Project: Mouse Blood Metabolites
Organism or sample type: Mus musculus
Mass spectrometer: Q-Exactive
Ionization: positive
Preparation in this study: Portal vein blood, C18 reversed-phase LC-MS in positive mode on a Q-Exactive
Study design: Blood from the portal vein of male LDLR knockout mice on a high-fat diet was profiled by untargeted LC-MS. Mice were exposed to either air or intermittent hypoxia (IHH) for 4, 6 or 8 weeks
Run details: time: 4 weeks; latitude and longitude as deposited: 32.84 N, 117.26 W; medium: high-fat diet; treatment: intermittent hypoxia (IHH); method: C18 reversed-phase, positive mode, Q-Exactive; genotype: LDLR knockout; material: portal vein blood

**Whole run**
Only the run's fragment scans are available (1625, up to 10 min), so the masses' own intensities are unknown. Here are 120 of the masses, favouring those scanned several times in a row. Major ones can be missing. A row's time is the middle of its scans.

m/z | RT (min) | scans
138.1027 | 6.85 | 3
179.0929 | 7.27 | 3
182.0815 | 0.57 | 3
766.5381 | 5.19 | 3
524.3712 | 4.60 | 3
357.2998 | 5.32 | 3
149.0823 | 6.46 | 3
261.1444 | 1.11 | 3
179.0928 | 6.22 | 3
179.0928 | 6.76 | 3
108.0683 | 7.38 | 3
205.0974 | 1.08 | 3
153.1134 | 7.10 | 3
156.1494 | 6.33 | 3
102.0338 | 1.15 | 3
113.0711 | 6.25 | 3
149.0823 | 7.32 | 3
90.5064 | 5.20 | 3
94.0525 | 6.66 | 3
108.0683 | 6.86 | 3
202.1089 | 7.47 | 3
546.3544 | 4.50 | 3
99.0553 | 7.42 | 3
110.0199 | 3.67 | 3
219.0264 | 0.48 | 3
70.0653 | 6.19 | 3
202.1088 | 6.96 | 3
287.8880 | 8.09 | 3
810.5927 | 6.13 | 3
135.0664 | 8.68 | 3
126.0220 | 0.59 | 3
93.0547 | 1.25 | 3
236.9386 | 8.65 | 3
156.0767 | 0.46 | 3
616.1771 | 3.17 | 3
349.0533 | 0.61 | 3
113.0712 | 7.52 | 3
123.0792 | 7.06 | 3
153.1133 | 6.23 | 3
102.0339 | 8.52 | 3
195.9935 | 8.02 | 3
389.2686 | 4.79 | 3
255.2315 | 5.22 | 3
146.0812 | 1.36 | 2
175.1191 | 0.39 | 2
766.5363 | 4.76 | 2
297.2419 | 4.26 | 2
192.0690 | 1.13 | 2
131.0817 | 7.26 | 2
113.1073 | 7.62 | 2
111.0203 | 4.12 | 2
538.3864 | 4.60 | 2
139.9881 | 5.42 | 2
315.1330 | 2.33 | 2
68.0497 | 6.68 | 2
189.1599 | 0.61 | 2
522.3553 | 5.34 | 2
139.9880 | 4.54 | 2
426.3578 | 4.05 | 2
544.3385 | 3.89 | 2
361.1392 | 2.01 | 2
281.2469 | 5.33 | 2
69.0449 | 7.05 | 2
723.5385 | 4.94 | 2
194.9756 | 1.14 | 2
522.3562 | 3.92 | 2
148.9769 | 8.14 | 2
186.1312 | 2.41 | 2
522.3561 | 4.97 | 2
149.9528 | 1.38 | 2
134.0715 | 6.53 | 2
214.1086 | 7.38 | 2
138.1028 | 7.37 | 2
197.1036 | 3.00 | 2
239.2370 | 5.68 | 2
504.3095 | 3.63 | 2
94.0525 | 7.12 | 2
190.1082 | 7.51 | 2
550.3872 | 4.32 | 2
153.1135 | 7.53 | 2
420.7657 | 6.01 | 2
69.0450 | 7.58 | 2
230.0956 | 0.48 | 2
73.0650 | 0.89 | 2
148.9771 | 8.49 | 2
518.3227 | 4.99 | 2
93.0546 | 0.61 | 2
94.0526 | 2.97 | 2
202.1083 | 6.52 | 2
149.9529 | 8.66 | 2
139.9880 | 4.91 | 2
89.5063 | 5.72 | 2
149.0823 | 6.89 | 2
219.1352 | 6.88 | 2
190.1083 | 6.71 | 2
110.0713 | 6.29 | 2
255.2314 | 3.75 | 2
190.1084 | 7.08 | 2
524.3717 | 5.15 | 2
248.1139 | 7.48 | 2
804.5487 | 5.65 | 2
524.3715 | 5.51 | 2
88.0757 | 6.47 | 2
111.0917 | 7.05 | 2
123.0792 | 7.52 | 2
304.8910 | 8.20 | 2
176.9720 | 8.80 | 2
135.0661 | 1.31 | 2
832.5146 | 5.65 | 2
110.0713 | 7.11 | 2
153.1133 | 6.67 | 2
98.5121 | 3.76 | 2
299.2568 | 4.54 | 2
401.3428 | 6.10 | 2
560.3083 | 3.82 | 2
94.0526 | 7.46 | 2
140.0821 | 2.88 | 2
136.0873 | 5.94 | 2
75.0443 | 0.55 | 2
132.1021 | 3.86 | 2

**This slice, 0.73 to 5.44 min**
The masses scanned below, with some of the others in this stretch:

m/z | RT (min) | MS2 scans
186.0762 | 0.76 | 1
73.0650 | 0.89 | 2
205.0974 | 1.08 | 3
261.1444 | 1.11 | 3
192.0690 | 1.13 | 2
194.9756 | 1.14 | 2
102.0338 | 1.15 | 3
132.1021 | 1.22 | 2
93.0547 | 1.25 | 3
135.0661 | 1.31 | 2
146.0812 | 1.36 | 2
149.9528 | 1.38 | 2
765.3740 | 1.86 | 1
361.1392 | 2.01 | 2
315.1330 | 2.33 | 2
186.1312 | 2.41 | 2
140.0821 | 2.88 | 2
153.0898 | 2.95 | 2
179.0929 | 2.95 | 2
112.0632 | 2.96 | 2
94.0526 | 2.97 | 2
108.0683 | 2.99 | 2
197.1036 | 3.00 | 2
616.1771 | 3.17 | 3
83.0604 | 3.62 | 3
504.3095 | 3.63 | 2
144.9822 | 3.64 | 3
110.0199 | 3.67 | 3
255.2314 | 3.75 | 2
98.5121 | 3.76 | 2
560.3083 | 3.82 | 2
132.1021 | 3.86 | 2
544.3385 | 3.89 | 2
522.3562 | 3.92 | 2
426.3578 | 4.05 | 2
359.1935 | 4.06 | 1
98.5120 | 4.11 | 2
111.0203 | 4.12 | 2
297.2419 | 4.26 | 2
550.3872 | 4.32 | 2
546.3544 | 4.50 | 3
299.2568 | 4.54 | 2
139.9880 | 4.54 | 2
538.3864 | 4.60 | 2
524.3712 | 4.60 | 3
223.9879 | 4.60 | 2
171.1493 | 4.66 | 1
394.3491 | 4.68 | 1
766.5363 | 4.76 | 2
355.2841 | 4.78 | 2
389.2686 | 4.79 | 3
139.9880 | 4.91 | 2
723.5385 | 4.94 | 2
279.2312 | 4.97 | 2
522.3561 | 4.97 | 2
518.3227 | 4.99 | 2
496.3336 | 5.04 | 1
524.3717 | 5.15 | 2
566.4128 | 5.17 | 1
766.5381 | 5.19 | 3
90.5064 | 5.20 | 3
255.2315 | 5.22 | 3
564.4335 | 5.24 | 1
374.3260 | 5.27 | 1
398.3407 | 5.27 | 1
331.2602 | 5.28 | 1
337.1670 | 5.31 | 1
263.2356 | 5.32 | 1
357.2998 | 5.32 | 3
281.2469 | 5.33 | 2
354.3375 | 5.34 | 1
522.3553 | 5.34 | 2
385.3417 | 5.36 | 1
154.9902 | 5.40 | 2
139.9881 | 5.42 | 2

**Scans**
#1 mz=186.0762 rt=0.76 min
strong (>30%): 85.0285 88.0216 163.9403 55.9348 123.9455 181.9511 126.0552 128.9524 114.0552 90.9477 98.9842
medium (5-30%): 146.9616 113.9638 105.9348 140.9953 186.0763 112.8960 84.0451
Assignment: Reads as inorganic or metal-containing ion.

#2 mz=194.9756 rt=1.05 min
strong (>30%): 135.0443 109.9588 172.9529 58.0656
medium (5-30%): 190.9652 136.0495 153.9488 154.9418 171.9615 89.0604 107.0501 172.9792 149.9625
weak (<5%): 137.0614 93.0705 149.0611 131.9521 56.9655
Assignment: Formula: undetermined. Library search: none.

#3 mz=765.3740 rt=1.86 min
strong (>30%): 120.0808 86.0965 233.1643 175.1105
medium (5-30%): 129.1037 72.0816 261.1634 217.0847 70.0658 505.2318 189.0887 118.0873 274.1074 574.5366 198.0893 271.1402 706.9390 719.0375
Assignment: Ion C34H53N8O12+, likely [M+H]+ of C34H52N8O12; structure open.
Peak formulas, by exact mass: 70.0658: C4H8N+; 72.0816: C4H10N+; 86.0965: C5H12N+; 118.0873: C5H12NO2+; 120.0808: C8H10N+; 175.1105: C10H13N3+•; 189.0887: C8H9N6+; 233.1643: C14H21N2O+; 261.1634: C20H21+

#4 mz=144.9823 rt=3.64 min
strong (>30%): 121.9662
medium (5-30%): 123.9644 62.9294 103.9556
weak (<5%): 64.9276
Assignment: Reads as inorganic or metal-containing ion.

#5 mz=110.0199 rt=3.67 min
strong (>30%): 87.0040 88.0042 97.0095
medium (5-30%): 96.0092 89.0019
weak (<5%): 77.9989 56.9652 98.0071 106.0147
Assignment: Reads as inorganic or metal-containing ion.

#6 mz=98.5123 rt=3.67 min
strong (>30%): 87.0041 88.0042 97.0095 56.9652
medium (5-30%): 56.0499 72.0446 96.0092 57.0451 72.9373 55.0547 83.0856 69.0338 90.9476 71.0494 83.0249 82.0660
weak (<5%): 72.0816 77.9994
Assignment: Formula: undetermined. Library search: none.

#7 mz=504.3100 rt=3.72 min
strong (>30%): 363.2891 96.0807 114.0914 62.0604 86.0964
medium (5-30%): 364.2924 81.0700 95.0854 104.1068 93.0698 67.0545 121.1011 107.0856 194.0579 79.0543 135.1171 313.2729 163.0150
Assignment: Ion formula probably C25H47NO7P+. This scan alone may not settle the call.
Peak formulas, by exact mass: 62.0604: C2H8NO+; 67.0545: C5H7+; 79.0543: C6H7+; 81.0700: C6H9+; 86.0964: C5H12N+; 93.0698: C7H9+; 95.0854: C7H11+; 96.0807: C6H10N+; 104.1068: C5H14NO+; 107.0856: C8H11+; 114.0914: C6H12NO+; 121.1011: C9H13+; 135.1171: C10H15+; 163.0150: C5H8O4P+; 194.0579: C6H13NO4P+; 313.2729: C19H37O3+; 363.2891: C23H39O3+

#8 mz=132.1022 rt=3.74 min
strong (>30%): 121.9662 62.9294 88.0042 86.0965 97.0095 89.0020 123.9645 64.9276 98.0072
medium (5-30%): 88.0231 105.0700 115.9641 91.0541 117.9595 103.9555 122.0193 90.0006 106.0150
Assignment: Composition C6H14NO2+; not identified further. Some main peaks are unassigned, so the spectrum may be mixed.

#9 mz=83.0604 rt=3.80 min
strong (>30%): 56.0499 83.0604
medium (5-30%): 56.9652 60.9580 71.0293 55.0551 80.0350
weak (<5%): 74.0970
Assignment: [M+H]+ of C4H6N2; best candidate, uncertain: Fomepizole, Cc1cn[nH]c1. Class: Azoles.
Peak formulas, by exact mass: 56.0499: C3H6N+; 83.0604: C4H7N2+ (precursor)
Possible structures for C4H6N2 [M+H]+ (probability): Fomepizole, Cc1cn[nH]c1 50%; 4-methylimidazole, Cc1cnc[nH]1 7%; other 43%

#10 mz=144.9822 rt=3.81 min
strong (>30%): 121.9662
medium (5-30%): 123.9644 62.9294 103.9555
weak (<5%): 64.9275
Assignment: Reads as inorganic or metal-containing ion.

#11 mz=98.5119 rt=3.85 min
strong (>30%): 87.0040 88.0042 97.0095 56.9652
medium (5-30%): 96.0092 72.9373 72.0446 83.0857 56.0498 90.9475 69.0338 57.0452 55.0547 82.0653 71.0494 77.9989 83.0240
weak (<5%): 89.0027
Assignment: Formula: undetermined. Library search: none.

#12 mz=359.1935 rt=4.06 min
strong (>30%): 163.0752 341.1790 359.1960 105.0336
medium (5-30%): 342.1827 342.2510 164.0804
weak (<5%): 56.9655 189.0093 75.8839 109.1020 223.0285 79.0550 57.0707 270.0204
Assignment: Tentative formulas, best first: C14H31O10+, score 0.45. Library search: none.

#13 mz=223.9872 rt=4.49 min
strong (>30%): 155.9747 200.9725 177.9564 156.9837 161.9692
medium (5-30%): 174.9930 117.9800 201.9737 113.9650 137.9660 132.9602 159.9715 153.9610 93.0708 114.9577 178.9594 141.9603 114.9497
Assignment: Reads as inorganic or metal-containing ion.

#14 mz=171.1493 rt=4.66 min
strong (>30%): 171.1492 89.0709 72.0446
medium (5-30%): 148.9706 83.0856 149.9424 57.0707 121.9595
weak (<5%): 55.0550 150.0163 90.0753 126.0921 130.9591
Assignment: [M+H]+ of C9H18N2O; best candidate, uncertain: 3-Cyclohexyl-1,1-dimethylurea, CN(C)C(=O)NC1CCCCC1.
Peak formulas, by exact mass: 55.0550: C4H7+; 57.0707: C4H9+; 72.0446: C3H6NO+; 83.0856: C6H11+; 89.0709: C3H9N2O+; 171.1492: C9H19N2O+ (precursor)
Possible structures for C9H18N2O [M+H]+ (probability): 3-Cyclohexyl-1,1-dimethylurea, CN(C)C(=O)NC1CCCCC1 60%; other 40%

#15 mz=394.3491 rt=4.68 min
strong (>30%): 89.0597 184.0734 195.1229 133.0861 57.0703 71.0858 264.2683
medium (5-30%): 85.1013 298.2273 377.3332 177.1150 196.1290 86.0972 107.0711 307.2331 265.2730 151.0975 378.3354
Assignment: Small ions: 107.0711 C4H11O3+, 89.0597 C4H9O2+, 86.0972 C5H12N+, 85.1013 C6H13+, 71.0858 C5H11+, 57.0703 C4H9+. Commonly read as 89.0597 (polyethylene glycol unit), though other structures fit. Formula: undetermined. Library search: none.

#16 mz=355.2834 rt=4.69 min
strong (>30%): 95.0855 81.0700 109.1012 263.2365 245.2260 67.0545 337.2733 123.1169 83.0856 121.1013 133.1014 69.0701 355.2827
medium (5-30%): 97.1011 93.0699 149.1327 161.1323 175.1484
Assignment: Ion C21H39O4+, likely [M+H]+ of C21H38O4; structure open.
Peak formulas, by exact mass: 67.0545: C5H7+; 69.0701: C5H9+; 81.0700: C6H9+; 83.0856: C6H11+; 93.0699: C7H9+; 95.0855: C7H11+; 97.1011: C7H13+; 109.1012: C8H13+; 121.1013: C9H13+; 123.1169: C9H15+; 133.1014: C10H13+; 149.1327: C11H17+; 161.1323: C12H17+; 175.1484: C13H19+; 245.2260: C18H29+; 263.2365: C18H31O+; 337.2733: C21H37O3+; 355.2827: C21H39O4+ (precursor)

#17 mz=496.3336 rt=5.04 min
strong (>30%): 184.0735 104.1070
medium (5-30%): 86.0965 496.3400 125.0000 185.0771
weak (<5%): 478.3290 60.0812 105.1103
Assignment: Small ions: 104.1070 C5H14NO+, 86.0965 C5H12N+. Commonly read as 104.1070 (choline), though other structures fit. Formula: undetermined. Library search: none.

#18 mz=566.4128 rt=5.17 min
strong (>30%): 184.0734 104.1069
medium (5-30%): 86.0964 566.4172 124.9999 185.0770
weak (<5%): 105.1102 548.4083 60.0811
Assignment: Likely the lipid LPC 21:0 (C29H60NO7P, [M+H]+).
Peak formulas, by exact mass: 86.0964: C5H12N+; 104.1069: C5H14NO+; 124.9999: C2H6O4P+; 184.0734: C5H15NO4P+; 548.4083: C29H59NO6P+; 566.4172: C29H61NO7P+ (precursor)

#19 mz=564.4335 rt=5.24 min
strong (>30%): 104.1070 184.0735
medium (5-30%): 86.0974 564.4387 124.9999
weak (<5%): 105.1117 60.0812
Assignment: Likely the lipid LPC O-22:1 (C30H62NO6P, [M+H]+).
Peak formulas, by exact mass: 60.0812: C3H10N+; 86.0974: C5H12N+; 104.1070: C5H14NO+; 124.9999: C2H6O4P+; 184.0735: C5H15NO4P+; 564.4387: C30H63NO6P+ (precursor)

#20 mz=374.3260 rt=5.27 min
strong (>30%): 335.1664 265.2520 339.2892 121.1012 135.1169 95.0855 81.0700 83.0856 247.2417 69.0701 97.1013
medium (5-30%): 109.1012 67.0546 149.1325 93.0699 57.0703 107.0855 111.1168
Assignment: Composition C21H44NO4+; not identified further. Class: Glycerolipids.
Peak formulas, by exact mass: 57.0703: C4H9+; 67.0546: C5H7+; 69.0701: C5H9+; 81.0700: C6H9+; 83.0856: C6H11+; 93.0699: C7H9+; 95.0855: C7H11+; 97.1013: C7H13+; 107.0855: C8H11+; 109.1012: C8H13+; 111.1168: C8H15+; 121.1012: C9H13+; 135.1169: C10H15+; 149.1325: C11H17+; 247.2417: C18H31+; 265.2520: C18H33O+; 339.2892: C21H39O3+

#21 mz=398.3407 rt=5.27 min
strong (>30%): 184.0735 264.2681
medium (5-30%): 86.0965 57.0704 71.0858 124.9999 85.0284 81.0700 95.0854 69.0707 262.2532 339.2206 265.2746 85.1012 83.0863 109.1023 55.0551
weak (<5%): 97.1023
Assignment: Small ions: 109.1023 C8H13+, 95.0854 C7H11+, 86.0965 C5H12N+, 85.1012 C6H13+, 85.0284 C4H5O2+, 83.0863 C6H11+, 81.0700 C6H9+, 71.0858 C5H11+, 69.0707 C5H9+, 57.0704 C4H9+, 55.0551 C4H7+. Formula: undetermined. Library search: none.

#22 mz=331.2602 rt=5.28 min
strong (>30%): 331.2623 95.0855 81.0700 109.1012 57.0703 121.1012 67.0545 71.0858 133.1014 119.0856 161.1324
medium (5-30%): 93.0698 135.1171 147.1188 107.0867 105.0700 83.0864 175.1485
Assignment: Ion formula probably C22H35O2+.
Peak formulas, by exact mass: 57.0703: C4H9+; 67.0545: C5H7+; 71.0858: C5H11+; 81.0700: C6H9+; 83.0864: C6H11+; 93.0698: C7H9+; 95.0855: C7H11+; 105.0700: C8H9+; 107.0867: C8H11+; 109.1012: C8H13+; 119.0856: C9H11+; 121.1012: C9H13+; 133.1014: C10H13+; 135.1171: C10H15+; 161.1324: C12H17+; 175.1485: C13H19+; 331.2623: C22H35O2+ (precursor)

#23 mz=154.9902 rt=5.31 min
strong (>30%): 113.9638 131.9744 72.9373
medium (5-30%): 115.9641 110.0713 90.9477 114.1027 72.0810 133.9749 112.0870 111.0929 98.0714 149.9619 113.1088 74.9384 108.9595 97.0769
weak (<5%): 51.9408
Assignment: Reads as inorganic or metal-containing ion.

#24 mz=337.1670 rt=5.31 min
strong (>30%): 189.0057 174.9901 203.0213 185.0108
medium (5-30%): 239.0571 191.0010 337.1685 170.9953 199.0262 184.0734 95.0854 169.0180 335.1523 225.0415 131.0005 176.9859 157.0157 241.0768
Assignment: Reads as metal adduct ion.

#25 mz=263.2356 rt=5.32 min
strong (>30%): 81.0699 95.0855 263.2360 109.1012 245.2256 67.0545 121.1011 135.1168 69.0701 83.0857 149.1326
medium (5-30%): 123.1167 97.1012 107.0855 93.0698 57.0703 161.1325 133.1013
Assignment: Composition C18H31O+; not identified further. Class: Fatty Acyls.
Peak formulas, by exact mass: 57.0703: C4H9+; 67.0545: C5H7+; 69.0701: C5H9+; 81.0699: C6H9+; 83.0857: C6H11+; 93.0698: C7H9+; 95.0855: C7H11+; 97.1012: C7H13+; 107.0855: C8H11+; 109.1012: C8H13+; 121.1011: C9H13+; 123.1167: C9H15+; 133.1013: C10H13+; 135.1168: C10H15+; 149.1326: C11H17+; 161.1325: C12H17+; 245.2256: C18H29+; 263.2360: C18H31O+ (precursor)

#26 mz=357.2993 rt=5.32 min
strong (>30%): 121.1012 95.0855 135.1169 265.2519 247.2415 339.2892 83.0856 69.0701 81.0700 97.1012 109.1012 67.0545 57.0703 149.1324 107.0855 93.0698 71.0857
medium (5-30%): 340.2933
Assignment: Lipid MG 18:1 (C21H40O4, [M+H]+), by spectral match.
Peak formulas, by exact mass: 57.0703: C4H9+; 67.0545: C5H7+; 69.0701: C5H9+; 71.0857: C5H11+; 81.0700: C6H9+; 83.0856: C6H11+; 93.0698: C7H9+; 95.0855: C7H11+; 97.1012: C7H13+; 107.0855: C8H11+; 109.1012: C8H13+; 121.1012: C9H13+; 135.1169: C10H15+; 149.1324: C11H17+; 247.2415: C18H31+; 265.2519: C18H33O+; 339.2892: C21H39O3+

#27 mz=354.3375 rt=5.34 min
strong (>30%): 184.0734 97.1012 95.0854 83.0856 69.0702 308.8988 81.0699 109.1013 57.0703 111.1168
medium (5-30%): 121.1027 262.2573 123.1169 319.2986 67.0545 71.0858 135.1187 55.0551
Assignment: Small ions: 123.1169 C9H15+, 111.1168 C8H15+, 109.1013 C8H13+, 97.1012 C7H13+, 95.0854 C7H11+, 83.0856 C6H11+, 81.0699 C6H9+, 71.0858 C5H11+, 69.0702 C5H9+, 67.0545 C5H7+, 57.0703 C4H9+, 55.0551 C4H7+. Formula: undetermined. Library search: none.

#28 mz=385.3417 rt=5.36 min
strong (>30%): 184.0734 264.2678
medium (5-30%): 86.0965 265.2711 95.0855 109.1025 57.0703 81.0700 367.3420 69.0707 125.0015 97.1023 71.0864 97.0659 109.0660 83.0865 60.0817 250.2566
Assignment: Small ions: 97.1023 C7H13+, 97.0659 C6H9O+, 95.0855 C7H11+, 86.0965 C5H12N+, 83.0865 C6H11+, 81.0700 C6H9+, 71.0864 C5H11+, 69.0707 C5H9+, 60.0817 C3H10N+, 57.0703 C4H9+. Formula: undetermined. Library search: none.

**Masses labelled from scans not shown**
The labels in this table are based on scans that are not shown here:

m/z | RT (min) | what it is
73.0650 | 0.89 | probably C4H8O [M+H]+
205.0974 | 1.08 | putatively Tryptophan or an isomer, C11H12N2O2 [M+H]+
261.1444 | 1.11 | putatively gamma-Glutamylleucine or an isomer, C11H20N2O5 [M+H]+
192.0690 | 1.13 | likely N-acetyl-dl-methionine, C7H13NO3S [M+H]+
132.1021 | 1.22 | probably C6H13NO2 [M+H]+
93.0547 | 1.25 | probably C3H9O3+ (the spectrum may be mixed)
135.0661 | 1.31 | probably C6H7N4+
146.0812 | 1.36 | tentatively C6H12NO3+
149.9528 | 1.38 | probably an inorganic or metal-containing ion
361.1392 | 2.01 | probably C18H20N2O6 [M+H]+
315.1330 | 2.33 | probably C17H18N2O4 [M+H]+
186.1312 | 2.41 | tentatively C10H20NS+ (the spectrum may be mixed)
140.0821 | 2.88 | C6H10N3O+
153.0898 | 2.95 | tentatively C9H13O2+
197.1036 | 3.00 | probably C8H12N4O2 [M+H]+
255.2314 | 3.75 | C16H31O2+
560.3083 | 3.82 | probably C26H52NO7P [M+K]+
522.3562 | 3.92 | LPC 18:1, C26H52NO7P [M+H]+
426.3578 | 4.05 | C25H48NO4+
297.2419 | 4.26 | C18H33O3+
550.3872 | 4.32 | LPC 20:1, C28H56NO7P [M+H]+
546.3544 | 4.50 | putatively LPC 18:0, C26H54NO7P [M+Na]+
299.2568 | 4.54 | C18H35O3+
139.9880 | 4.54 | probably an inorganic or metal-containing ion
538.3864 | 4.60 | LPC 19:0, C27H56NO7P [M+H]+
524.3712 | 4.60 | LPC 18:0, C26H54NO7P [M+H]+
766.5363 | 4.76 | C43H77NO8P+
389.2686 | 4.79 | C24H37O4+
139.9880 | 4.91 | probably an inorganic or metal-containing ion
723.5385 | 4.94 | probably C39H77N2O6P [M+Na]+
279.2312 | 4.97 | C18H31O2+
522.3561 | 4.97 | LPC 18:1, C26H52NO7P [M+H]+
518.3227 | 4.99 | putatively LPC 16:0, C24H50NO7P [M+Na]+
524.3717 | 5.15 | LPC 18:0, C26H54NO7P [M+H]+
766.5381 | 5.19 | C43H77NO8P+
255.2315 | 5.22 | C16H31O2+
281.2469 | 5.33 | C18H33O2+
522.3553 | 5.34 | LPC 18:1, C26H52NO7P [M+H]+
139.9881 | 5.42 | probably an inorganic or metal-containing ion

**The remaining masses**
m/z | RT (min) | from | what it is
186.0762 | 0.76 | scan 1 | probably an inorganic or metal-containing ion
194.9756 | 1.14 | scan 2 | not assigned
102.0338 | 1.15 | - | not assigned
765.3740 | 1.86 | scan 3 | probably C34H52N8O12 [M+H]+
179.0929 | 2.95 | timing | probably [M+H-H2O]+ of the molecule that gives 197.1036 (C8H12N4O2)
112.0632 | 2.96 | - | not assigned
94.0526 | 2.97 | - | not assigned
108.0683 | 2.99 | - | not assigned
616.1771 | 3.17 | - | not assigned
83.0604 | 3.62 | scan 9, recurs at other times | tentatively Fomepizole, C4H6N2 [M+H]+ (perhaps background, or a peak's tail)
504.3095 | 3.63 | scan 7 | tentatively C25H47NO7P+
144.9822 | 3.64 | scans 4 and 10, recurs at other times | probably an inorganic or metal-containing ion (perhaps background, or a peak's tail)
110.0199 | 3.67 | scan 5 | probably an inorganic or metal-containing ion
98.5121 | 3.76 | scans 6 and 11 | not assigned
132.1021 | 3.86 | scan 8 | probably C6H14NO2+ (the spectrum may be mixed)
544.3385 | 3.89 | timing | probably [M+Na]+ of the molecule that gives 522.3562 (LPC 18:1)
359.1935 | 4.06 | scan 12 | not assigned
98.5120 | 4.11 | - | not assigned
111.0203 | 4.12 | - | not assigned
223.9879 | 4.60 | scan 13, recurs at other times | probably an inorganic or metal-containing ion (perhaps background, or a peak's tail)
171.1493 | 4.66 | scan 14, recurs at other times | tentatively 3-Cyclohexyl-1,1-dimethylurea, C9H18N2O [M+H]+ (perhaps background, or a peak's tail)
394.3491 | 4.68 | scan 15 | not assigned
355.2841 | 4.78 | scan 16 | probably C21H38O4 [M+H]+
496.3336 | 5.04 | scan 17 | not assigned
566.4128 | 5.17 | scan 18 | likely LPC 21:0, C29H60NO7P [M+H]+
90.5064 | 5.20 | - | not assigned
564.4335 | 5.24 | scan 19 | likely LPC O-22:1, C30H62NO6P [M+H]+
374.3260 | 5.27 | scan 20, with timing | probably [M+NH4]+ of the molecule that gives 357.2998 (putatively MG 18:1)
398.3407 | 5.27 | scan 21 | not assigned
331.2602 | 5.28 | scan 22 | tentatively C22H35O2+
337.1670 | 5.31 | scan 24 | probably a metal adduct ion
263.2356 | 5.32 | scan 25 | C18H31O+
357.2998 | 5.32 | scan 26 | putatively MG 18:1, C21H40O4 [M+H]+
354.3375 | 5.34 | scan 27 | not assigned
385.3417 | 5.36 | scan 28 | not assigned
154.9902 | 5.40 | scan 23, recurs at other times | probably an inorganic or metal-containing ion (perhaps background, or a peak's tail)

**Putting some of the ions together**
- At 3.00 min, 2 masses probably come from one molecule, C8H12N4O2: 197.1036 [M+H]+ and 179.0929 [M+H-H2O]+.
- At 3.92 min, 2 masses probably come from one molecule, LPC 18:1 (C26H52NO7P): 522.3562 [M+H]+ and 544.3385 [M+Na]+.
- At 5.32 min, 2 masses probably come from one molecule, putatively MG 18:1 (C21H40O4): 357.2998 [M+H]+ and 374.3260 [M+NH4]+.